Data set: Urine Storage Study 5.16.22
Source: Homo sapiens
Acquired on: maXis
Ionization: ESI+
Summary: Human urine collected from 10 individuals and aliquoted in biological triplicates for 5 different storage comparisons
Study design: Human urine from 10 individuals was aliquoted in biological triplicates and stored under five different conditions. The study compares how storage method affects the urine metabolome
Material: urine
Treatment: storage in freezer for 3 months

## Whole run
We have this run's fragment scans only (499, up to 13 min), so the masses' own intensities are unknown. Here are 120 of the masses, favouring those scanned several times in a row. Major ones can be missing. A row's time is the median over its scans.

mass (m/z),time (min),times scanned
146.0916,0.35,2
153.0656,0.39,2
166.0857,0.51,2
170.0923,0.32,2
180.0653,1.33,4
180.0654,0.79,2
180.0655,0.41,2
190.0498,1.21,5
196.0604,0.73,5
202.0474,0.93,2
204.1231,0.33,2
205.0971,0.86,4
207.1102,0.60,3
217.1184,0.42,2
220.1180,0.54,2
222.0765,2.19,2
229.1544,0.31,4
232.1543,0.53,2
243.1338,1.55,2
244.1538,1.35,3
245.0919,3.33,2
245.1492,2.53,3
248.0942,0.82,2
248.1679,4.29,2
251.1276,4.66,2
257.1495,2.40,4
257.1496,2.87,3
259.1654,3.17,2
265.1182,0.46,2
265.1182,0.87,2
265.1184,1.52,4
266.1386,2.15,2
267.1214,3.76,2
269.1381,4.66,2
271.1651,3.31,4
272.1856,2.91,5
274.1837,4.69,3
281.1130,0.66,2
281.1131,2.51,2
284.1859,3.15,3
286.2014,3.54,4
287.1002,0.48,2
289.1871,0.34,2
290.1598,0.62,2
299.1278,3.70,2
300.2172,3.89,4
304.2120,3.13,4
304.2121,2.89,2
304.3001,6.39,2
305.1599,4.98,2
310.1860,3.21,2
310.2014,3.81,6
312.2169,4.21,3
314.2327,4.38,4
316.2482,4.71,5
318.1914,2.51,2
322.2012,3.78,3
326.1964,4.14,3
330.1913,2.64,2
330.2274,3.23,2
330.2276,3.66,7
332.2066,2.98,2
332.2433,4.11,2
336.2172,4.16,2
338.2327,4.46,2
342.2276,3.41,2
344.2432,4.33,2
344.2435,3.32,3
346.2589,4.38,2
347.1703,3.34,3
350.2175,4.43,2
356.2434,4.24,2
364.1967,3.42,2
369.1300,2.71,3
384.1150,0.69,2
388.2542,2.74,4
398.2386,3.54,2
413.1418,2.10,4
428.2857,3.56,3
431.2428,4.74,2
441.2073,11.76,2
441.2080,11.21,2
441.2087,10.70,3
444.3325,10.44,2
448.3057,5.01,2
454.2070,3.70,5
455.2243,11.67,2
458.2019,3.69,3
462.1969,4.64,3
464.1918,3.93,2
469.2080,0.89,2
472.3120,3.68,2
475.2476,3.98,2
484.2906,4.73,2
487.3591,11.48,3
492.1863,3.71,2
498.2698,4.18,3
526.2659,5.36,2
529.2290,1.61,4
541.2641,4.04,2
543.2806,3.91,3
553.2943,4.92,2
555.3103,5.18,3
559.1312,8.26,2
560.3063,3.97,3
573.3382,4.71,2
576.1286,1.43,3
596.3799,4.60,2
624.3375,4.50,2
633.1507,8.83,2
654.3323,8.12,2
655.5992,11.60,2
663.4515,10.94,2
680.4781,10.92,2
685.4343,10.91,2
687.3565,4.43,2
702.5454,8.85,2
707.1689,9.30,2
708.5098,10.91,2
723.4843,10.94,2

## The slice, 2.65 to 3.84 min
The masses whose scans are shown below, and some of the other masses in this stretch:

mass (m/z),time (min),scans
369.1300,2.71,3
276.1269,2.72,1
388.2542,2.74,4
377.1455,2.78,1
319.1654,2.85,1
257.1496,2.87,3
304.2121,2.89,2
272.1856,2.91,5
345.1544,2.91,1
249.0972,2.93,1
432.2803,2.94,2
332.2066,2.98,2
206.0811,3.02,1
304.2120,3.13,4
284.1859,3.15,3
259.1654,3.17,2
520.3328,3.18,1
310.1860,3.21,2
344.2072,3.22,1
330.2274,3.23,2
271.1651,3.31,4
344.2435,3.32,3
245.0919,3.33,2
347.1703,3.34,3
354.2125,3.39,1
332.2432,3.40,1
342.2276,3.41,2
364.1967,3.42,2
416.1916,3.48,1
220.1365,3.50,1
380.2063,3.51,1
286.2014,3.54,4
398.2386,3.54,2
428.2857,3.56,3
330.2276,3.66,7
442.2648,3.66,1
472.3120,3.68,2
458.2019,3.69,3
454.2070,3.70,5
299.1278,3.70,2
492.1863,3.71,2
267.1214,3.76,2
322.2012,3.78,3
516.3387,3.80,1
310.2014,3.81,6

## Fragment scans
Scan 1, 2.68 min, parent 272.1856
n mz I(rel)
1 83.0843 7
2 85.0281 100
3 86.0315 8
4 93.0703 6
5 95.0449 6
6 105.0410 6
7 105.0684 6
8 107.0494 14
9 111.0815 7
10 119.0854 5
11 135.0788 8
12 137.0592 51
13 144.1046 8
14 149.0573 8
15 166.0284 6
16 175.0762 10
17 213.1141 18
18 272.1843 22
Composition C14H26NO4+; not identified further. Confidence 0.93.
Annotated peaks: 85.0281 = C4H5O2+ | 93.0703 = C7H9+ | 107.0494 = C7H7O+ | 119.0854 = C9H11+ | 137.0592 = C8H9O2+ | 272.1843 = C14H26NO4+ precursor

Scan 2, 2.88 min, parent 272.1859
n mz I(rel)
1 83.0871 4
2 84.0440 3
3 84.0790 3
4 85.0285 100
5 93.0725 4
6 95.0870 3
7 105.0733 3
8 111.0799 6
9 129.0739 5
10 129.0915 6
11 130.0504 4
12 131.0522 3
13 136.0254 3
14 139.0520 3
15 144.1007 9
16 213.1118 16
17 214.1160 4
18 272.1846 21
acylcarnitine; CAR 7:1; C14H25NO4; [M+H]+.
Annotated peaks: 85.0285 = C4H5O2+ | 111.0799 = C7H11O+ | 129.0915 = C7H13O2+ | 130.0504 = C5H8NO3+ | 144.1007 = C7H14NO2+ | 213.1118 = C11H17O4+ | 272.1846 = C14H26NO4+ precursor

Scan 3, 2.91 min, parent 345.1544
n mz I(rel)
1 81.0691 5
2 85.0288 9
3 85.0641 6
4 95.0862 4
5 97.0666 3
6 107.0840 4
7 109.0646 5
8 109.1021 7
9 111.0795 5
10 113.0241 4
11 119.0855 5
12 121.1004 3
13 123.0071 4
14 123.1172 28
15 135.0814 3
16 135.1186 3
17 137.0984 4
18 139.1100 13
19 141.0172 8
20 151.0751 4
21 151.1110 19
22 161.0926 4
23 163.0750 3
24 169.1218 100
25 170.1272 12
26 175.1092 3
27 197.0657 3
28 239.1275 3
Ion C16H25O8+, likely [M+H]+ of C16H24O8; structure open. Confidence 0.94.
Annotated peaks: 81.0691 = C6H9+ | 85.0288 = C4H5O2+ | 85.0641 = C5H9O+ | 95.0862 = C7H11+ | 109.0646 = C7H9O+ | 111.0795 = C7H11O+ | 119.0855 = C9H11+ | 123.1172 = C9H15+ | 141.0172 = C6H5O4+ | 151.1110 = C10H15O+ | 169.1218 = C10H17O2+

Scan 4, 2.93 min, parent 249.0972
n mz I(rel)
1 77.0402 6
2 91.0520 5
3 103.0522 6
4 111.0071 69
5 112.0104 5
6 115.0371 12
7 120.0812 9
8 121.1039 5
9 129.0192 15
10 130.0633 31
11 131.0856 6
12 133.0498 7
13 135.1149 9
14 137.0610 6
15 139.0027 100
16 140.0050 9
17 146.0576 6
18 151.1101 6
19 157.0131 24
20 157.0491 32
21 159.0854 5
Fragments with one fitting formula: 120.0812 C8H10N+. No formula scored well. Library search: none.

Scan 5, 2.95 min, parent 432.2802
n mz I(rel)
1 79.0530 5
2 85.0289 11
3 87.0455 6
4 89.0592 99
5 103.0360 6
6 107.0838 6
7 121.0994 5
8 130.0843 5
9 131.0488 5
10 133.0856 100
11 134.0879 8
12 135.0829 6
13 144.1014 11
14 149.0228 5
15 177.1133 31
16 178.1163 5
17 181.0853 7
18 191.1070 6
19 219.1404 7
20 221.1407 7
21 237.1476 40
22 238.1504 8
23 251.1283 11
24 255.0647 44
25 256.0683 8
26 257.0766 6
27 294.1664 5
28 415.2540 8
Ion formula probably C18H42NO10+. Confidence 0.55.
Annotated peaks: 85.0289 = C4H5O2+ | 89.0592 = C4H9O2+ | 131.0488 = C9H7O+ | 133.0856 = C6H13O3+ | 144.1014 = C7H14NO2+ | 149.0228 = C8H5O3+ | 181.0853 = C10H13O3+ | 191.1070 = C12H15O2+ | 237.1476 = C14H21O3+ | 415.2540 = C18H39O10+

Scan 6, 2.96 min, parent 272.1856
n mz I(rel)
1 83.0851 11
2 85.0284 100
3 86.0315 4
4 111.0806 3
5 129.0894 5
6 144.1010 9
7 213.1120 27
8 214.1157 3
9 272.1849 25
Fragments are those of a acylcarnitine. Mass fits CAR 7:1, C14H25NO4, as [M+H]+. The chain is known only by its carbons and double bonds.
Annotated peaks: 83.0851 = C6H11+ | 85.0284 = C4H5O2+ | 144.1010 = C7H14NO2+ | 213.1120 = C11H17O4+ | 272.1849 = C14H26NO4+ precursor

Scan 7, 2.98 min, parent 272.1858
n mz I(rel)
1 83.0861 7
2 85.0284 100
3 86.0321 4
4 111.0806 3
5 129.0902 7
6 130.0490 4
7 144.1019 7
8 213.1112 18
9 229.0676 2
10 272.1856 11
[M+H]+ of CAR 7:1, C14H25NO4 (rule-based lipid annotation).
Annotated peaks: 83.0861 = C6H11+ | 85.0284 = C4H5O2+ | 129.0902 = C7H13O2+ | 130.0490 = C5H8NO3+ | 144.1019 = C7H14NO2+ | 213.1112 = C11H17O4+ | 272.1856 = C14H26NO4+ precursor

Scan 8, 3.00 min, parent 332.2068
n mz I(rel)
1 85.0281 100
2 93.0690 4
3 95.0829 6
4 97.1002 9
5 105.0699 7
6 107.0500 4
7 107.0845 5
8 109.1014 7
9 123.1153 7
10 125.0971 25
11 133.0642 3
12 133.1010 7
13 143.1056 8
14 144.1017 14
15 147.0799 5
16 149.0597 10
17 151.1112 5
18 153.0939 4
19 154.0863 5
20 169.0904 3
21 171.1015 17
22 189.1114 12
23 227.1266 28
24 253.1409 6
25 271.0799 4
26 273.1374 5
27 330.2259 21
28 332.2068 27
CAR 9:1;O2, C16H29NO6, [M+H]+; acylcarnitine by its class-specific fragments. Only the carbons, unsaturation and extra oxygens of the chain are known.
Annotated peaks: 85.0281 = C4H5O2+ | 93.0690 = C7H9+ | 97.1002 = C7H13+ | 105.0699 = C8H9+ | 107.0845 = C8H11+ | 109.1014 = C8H13+ | 133.1010 = C10H13+ | 143.1056 = C8H15O2+ | 144.1017 = C7H14NO2+ | 147.0799 = C10H11O+ | 149.0597 = C9H9O2+ | 151.1112 = C10H15O+ | 154.0863 = C8H12NO2+ | 171.1015 = C9H15O3+ | 189.1114 = C9H17O4+ | 227.1266 = C12H19O4+ | 332.2068 = C16H30NO6+ precursor

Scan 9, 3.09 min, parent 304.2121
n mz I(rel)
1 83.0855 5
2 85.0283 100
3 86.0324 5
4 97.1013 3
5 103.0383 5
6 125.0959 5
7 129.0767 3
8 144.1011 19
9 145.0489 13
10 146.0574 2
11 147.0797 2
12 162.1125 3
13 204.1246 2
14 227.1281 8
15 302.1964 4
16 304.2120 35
Lipid: CAR 8:0;O (C15H29NO5, [M+H]+).
Annotated peaks: 83.0855 = C6H11+ | 85.0283 = C4H5O2+ | 103.0383 = C4H7O3+ | 125.0959 = C8H13O+ | 144.1011 = C7H14NO2+ | 145.0489 = C6H9O4+ | 227.1281 = C12H19O4+ | 304.2120 = C15H30NO5+ precursor

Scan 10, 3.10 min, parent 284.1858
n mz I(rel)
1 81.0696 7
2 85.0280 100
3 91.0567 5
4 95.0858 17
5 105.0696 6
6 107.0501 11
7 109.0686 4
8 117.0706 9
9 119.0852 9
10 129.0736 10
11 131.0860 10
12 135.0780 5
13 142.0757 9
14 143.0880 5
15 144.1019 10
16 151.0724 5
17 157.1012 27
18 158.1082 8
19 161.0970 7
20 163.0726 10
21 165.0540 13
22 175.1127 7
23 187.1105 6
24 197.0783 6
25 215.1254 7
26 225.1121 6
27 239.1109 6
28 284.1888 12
[M+H]+ of CAR 8:2, C15H25NO4 (rule-based lipid annotation). The chain is known only by its carbons and double bonds.
Annotated peaks: 81.0696 = C6H9+ | 85.0280 = C4H5O2+ | 95.0858 = C7H11+ | 105.0696 = C8H9+ | 117.0706 = C9H9+ | 119.0852 = C9H11+ | 131.0860 = C10H11+ | 144.1019 = C7H14NO2+ | 157.1012 = C12H13+ | 187.1105 = C13H15O+ | 225.1121 = C12H17O4+

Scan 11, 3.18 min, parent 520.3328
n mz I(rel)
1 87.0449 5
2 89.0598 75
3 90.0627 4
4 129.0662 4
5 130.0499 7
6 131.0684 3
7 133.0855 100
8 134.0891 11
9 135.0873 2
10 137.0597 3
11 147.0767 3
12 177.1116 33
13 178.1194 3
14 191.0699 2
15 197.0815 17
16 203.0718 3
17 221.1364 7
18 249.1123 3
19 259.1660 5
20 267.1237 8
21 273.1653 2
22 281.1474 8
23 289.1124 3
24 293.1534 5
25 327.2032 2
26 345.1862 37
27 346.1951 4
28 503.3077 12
Likely undecaethylene glycol, OCCOCCOCCOCCOCCOCCOCCOCCOCCOCCOCCO (C22H46O12, [M+NH4]+). Confidence 0.84. Likely class: Organooxygen compounds.
Chance of each structure for C22H46O12 [M+NH4]+: undecaethylene glycol, OCCOCCOCCOCCOCCOCCOCCOCCOCCOCCOCCO: 0.84 | not listed: 0.16
Annotated peaks: 87.0449 = C4H7O2+ | 89.0598 = C4H9O2+ from *CCOCCO | 133.0855 = C6H13O3+ from *CCOCCOCCO | 177.1116 = C8H17O4+ from *CCOCCOCCOCCO

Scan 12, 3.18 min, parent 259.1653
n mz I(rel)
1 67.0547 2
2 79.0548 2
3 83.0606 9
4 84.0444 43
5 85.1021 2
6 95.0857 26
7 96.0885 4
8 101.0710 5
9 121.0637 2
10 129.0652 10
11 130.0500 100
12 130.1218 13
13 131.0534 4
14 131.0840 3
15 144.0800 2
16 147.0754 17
Tentatively 4-methylhexanoylglutamine, CCC(C)CCC(=O)NC(CCC(N)=O)C(=O)O or a related isomer (C12H22N2O4, [M+H]+). Confidence 0.52. Likely class: Carboxylic acids and derivatives.
Annotated peaks: 83.0606 = C4H7N2+ | 84.0444 = C4H6NO+ | 95.0857 = C7H11+ | 101.0710 = C4H9N2O+ | 129.0652 = C5H9N2O2+ | 130.0500 = C5H8NO3+ | 130.1218 = C7H16NO+ | 147.0754 = C5H11N2O3+

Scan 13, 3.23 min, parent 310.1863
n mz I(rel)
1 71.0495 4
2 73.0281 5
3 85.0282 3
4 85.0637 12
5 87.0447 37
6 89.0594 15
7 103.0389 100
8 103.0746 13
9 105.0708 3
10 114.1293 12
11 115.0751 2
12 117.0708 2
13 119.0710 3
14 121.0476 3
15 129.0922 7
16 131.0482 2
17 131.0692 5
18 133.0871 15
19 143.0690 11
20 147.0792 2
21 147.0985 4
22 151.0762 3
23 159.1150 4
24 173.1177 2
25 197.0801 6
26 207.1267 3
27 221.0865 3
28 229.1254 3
Tentatively C=CCOCCOCCOCCOCCOCC(=O)O (C13H24O7, [M+NH4]+). Confidence 0.51. Likely class: Carboxylic acids and derivatives.
Chance of each structure for C13H24O7 [M+NH4]+: C=CCOCCOCCOCCOCCOCC(=O)O: 0.51 | C=CCOCCOCCOCCOCCOC(=O)CO (in silico): 0.03 | not listed: 0.46
Annotated peaks: 73.0281 = C3H5O2+ | 85.0637 = C5H9O+ | 87.0447 = C4H7O2+ | 89.0594 = C4H9O2+ | 103.0389 = C4H7O3+ | 103.0746 = C5H11O2+ | 131.0692 = C6H11O3+ | 197.0801 = C10H13O4+

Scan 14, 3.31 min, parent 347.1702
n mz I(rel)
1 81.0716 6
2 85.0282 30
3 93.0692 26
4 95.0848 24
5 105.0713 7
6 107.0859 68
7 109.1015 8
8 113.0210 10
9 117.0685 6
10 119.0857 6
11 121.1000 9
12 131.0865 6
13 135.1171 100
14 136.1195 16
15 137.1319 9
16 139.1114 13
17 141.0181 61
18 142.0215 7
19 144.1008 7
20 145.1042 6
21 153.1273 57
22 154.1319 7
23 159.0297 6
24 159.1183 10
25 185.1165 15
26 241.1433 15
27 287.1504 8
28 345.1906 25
Ion C16H27O8+, likely [M+H]+ of C16H26O8; structure open. Confidence 0.83.
Annotated peaks: 85.0282 = C4H5O2+ | 93.0692 = C7H9+ | 95.0848 = C7H11+ | 107.0859 = C8H11+ | 109.1015 = C8H13+ | 119.0857 = C9H11+ | 121.1000 = C9H13+ | 135.1171 = C10H15+ | 137.1319 = C10H17+ | 139.1114 = C9H15O+ | 141.0181 = C6H5O4+ | 153.1273 = C10H17O+ | 185.1165 = C10H17O3+ | 241.1433 = C13H21O4+

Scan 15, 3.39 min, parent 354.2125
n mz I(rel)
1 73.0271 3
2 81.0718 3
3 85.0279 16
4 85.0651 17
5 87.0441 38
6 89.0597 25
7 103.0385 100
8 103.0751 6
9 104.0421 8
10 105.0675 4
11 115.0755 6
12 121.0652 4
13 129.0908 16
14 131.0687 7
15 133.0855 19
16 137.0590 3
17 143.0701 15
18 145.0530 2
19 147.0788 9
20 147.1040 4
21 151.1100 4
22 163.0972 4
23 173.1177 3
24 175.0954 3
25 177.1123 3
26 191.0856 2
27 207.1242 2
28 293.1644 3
Tentatively C=CCOCCOCCOCCOCCOCCOCC(=O)O (C15H28O8, [M+NH4]+). Confidence 0.63.
Chance of each structure for C15H28O8 [M+NH4]+: C=CCOCCOCCOCCOCCOCCOCC(=O)O: 0.63 | not listed: 0.37
Annotated peaks: 85.0279 = C4H5O2+ | 85.0651 = C5H9O+ | 87.0441 = C4H7O2+ | 89.0597 = C4H9O2+ | 103.0385 = C4H7O3+ | 103.0751 = C5H11O2+ | 115.0755 = C6H11O2+ | 129.0908 = C7H13O2+ | 133.0855 = C6H13O3+ | 143.0701 = C7H11O3+

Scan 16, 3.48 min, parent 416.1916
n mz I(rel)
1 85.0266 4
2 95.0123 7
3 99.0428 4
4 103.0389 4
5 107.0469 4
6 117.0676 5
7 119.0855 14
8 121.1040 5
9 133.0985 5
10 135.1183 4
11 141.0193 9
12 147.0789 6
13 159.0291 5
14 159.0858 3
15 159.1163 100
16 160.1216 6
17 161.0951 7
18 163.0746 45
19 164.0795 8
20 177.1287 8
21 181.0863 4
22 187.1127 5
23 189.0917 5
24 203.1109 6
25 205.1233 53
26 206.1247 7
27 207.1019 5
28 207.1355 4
Fragments with one fitting formula: 159.1163 C12H15+, 119.0855 C9H11+, 95.0123 C5H3O2+. No formula scored well. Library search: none.

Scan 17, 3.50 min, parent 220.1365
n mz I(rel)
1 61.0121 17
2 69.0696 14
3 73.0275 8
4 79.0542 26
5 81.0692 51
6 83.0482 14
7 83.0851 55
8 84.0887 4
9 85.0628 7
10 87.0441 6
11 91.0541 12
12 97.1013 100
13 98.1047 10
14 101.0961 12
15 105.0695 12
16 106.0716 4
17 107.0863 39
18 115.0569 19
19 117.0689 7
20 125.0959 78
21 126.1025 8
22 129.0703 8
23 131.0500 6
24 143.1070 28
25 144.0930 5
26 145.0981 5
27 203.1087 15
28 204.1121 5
Ion formula probably C10H22NO2S+. The call may need more than this one scan. Confidence 0.80.
Annotated peaks: 69.0696 = C5H9+ | 73.0275 = C3H5O2+ | 79.0542 = C6H7+ | 81.0692 = C6H9+ | 83.0482 = C5H7O+ | 83.0851 = C6H11+ | 87.0441 = C4H7O2+ | 91.0541 = C7H7+ | 97.1013 = C7H13+ | 101.0961 = C6H13O+ | 105.0695 = C8H9+ | 115.0569 = C6H11S+ | 117.0689 = C9H9+ | 125.0959 = C8H13O+ | 143.1070 = C8H15O2+ | 203.1087 = C10H19O2S+

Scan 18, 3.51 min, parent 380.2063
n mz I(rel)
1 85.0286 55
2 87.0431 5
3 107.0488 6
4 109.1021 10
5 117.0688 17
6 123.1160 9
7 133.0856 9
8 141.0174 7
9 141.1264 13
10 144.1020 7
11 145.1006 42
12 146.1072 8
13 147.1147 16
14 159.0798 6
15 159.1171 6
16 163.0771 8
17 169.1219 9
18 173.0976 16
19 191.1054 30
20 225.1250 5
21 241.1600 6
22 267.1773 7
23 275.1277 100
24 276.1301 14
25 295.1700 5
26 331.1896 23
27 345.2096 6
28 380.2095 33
Candidate ion formulas, none certain: C20H30NO6+ 0.50. If C20H30NO6+: fragment formulas: 275.1277 C16H19O4+, 191.1054 C12H15O2+, 169.1219 C10H17O2+, 159.1171 C12H15+, 159.0798 C11H11O+, 145.1006 C11H13+, 141.1264 C9H17O+, 141.0174 C6H5O4+, 133.0856 C6H13O3+, 123.1160 C9H15+, 117.0688 C9H9+, 107.0488 C7H7O+, 87.0431 C4H7O2+, 85.0286 C4H5O2+. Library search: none.

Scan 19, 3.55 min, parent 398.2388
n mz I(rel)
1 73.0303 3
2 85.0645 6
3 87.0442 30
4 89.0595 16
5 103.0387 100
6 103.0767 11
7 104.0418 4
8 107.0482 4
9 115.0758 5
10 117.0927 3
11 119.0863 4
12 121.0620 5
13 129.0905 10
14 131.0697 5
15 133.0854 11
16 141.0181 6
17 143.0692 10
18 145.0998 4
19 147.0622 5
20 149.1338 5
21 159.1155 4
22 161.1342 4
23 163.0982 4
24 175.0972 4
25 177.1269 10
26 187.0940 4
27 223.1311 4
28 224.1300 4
Tentatively C=CCOCCOCCOCCOCCOCCOCCOCC(=O)O (C17H32O9, [M+NH4]+). Confidence 0.51.
Chance of each structure for C17H32O9 [M+NH4]+: C=CCOCCOCCOCCOCCOCCOCCOCC(=O)O: 0.51 | not listed: 0.49
Annotated peaks: 85.0645 = C5H9O+ | 87.0442 = C4H7O2+ | 89.0595 = C4H9O2+ | 103.0387 = C4H7O3+ | 115.0758 = C6H11O2+ | 129.0905 = C7H13O2+ | 131.0697 = C6H11O3+ | 133.0854 = C6H13O3+ | 141.0181 = C6H5O4+ | 143.0692 = C7H11O3+ | 177.1269 = C12H17O+

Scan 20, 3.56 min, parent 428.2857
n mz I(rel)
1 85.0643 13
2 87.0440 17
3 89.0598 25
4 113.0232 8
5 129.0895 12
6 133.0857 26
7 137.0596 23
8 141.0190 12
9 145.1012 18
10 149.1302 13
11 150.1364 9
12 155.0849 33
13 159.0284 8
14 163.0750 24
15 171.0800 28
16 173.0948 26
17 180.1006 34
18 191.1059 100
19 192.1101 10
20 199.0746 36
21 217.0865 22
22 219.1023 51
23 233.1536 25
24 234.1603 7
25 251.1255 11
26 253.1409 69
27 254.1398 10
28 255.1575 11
Composition C19H42NO9+; not identified further. Confidence 0.94. Likely class: Organooxygen compounds. A better scan would help confirm this.
Annotated peaks: 85.0643 = C5H9O+ | 87.0440 = C4H7O2+ | 89.0598 = C4H9O2+ | 113.0232 = C5H5O3+ | 133.0857 = C6H13O3+ | 137.0596 = C8H9O2+ | 145.1012 = C11H13+ | 155.0849 = C12H11+ | 159.0284 = C6H7O5+ | 163.0750 = C10H11O2+ | 171.0800 = C12H11O+ | 173.0948 = C12H13O+ | 180.1006 = C10H14NO2+ | 191.1059 = C12H15O2+ | 199.0746 = C13H11O2+ | 217.0865 = C13H13O3+ | 233.1536 = C15H21O2+

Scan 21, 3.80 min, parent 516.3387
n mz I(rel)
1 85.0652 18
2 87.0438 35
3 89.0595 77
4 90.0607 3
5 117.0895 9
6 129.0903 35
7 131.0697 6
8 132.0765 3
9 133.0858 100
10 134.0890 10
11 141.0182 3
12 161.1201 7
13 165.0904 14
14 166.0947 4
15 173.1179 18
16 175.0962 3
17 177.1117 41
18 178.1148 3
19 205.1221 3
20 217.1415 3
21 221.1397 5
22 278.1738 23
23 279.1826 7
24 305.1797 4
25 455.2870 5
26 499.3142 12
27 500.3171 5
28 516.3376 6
Composition C23H50NO11+; not identified further. Confidence 0.96.
Annotated peaks: 85.0652 = C5H9O+ | 87.0438 = C4H7O2+ | 89.0595 = C4H9O2+ | 129.0903 = C7H13O2+ | 131.0697 = C6H11O3+ | 133.0858 = C6H13O3+ | 165.0904 = C10H13O2+ | 177.1117 = C8H17O4+ | 278.1738 = C16H24NO3+ | 516.3376 = C23H50NO11+ precursor

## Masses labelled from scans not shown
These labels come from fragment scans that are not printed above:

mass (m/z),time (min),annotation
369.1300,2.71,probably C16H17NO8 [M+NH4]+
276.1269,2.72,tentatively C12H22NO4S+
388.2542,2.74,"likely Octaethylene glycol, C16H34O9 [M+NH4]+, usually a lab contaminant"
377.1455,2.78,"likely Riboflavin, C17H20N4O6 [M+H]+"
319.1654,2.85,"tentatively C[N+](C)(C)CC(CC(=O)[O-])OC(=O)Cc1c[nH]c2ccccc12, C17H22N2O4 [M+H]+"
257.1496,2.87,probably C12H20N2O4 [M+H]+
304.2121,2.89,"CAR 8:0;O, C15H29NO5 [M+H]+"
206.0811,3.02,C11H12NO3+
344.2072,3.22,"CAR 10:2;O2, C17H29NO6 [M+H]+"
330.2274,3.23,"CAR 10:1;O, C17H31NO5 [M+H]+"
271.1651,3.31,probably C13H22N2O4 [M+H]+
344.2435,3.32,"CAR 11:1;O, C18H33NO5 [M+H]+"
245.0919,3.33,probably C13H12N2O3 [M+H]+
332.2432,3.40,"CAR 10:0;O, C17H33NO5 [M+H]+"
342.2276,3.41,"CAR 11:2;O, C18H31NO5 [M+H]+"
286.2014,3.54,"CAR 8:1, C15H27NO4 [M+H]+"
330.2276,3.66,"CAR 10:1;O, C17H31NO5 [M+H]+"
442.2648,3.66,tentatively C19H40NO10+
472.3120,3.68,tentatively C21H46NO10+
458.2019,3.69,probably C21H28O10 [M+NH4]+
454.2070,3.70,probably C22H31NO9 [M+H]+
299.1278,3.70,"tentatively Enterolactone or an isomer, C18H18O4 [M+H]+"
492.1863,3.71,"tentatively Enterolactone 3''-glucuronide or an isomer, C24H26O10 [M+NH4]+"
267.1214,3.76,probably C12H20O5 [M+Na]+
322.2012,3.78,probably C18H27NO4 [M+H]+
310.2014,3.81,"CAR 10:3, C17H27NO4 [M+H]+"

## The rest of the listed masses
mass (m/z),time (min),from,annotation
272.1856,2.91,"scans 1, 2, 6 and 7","CAR 7:1, C14H25NO4 [M+H]+"
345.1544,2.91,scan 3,probably C16H24O8 [M+H]+
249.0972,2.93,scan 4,unlabelled
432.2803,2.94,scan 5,tentatively C18H42NO10+
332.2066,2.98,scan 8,"CAR 9:1;O2, C16H29NO6 [M+H]+"
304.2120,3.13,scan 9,"CAR 8:0;O, C15H29NO5 [M+H]+"
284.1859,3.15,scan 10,"CAR 8:2, C15H25NO4 [M+H]+"
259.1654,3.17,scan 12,"tentatively 4-methylhexanoylglutamine or an isomer, C12H22N2O4 [M+H]+"
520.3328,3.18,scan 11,"likely undecaethylene glycol, C22H46O12 [M+NH4]+, usually a lab contaminant"
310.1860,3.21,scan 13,"tentatively C=CCOCCOCCOCCOCCOCC(=O)O, C13H24O7 [M+NH4]+, usually a lab contaminant"
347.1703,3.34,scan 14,probably C16H26O8 [M+H]+
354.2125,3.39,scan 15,"tentatively C=CCOCCOCCOCCOCCOCCOCC(=O)O, C15H28O8 [M+NH4]+, usually a lab contaminant"
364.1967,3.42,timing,probably [M+NH4]+ of the molecule that gives 347.1703 (C16H26O8)
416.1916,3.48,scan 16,unlabelled
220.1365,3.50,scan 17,tentatively C10H22NO2S+
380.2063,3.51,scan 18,unlabelled
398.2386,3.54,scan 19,"tentatively C=CCOCCOCCOCCOCCOCCOCCOCC(=O)O, C17H32O9 [M+NH4]+, usually a lab contaminant"
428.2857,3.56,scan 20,probably C19H42NO9+
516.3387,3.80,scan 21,C23H50NO11+

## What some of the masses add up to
- At 3.34 min, 2 masses probably come from one molecule, C16H26O8: 347.1703 [M+H]+ and 364.1967 [M+NH4]+.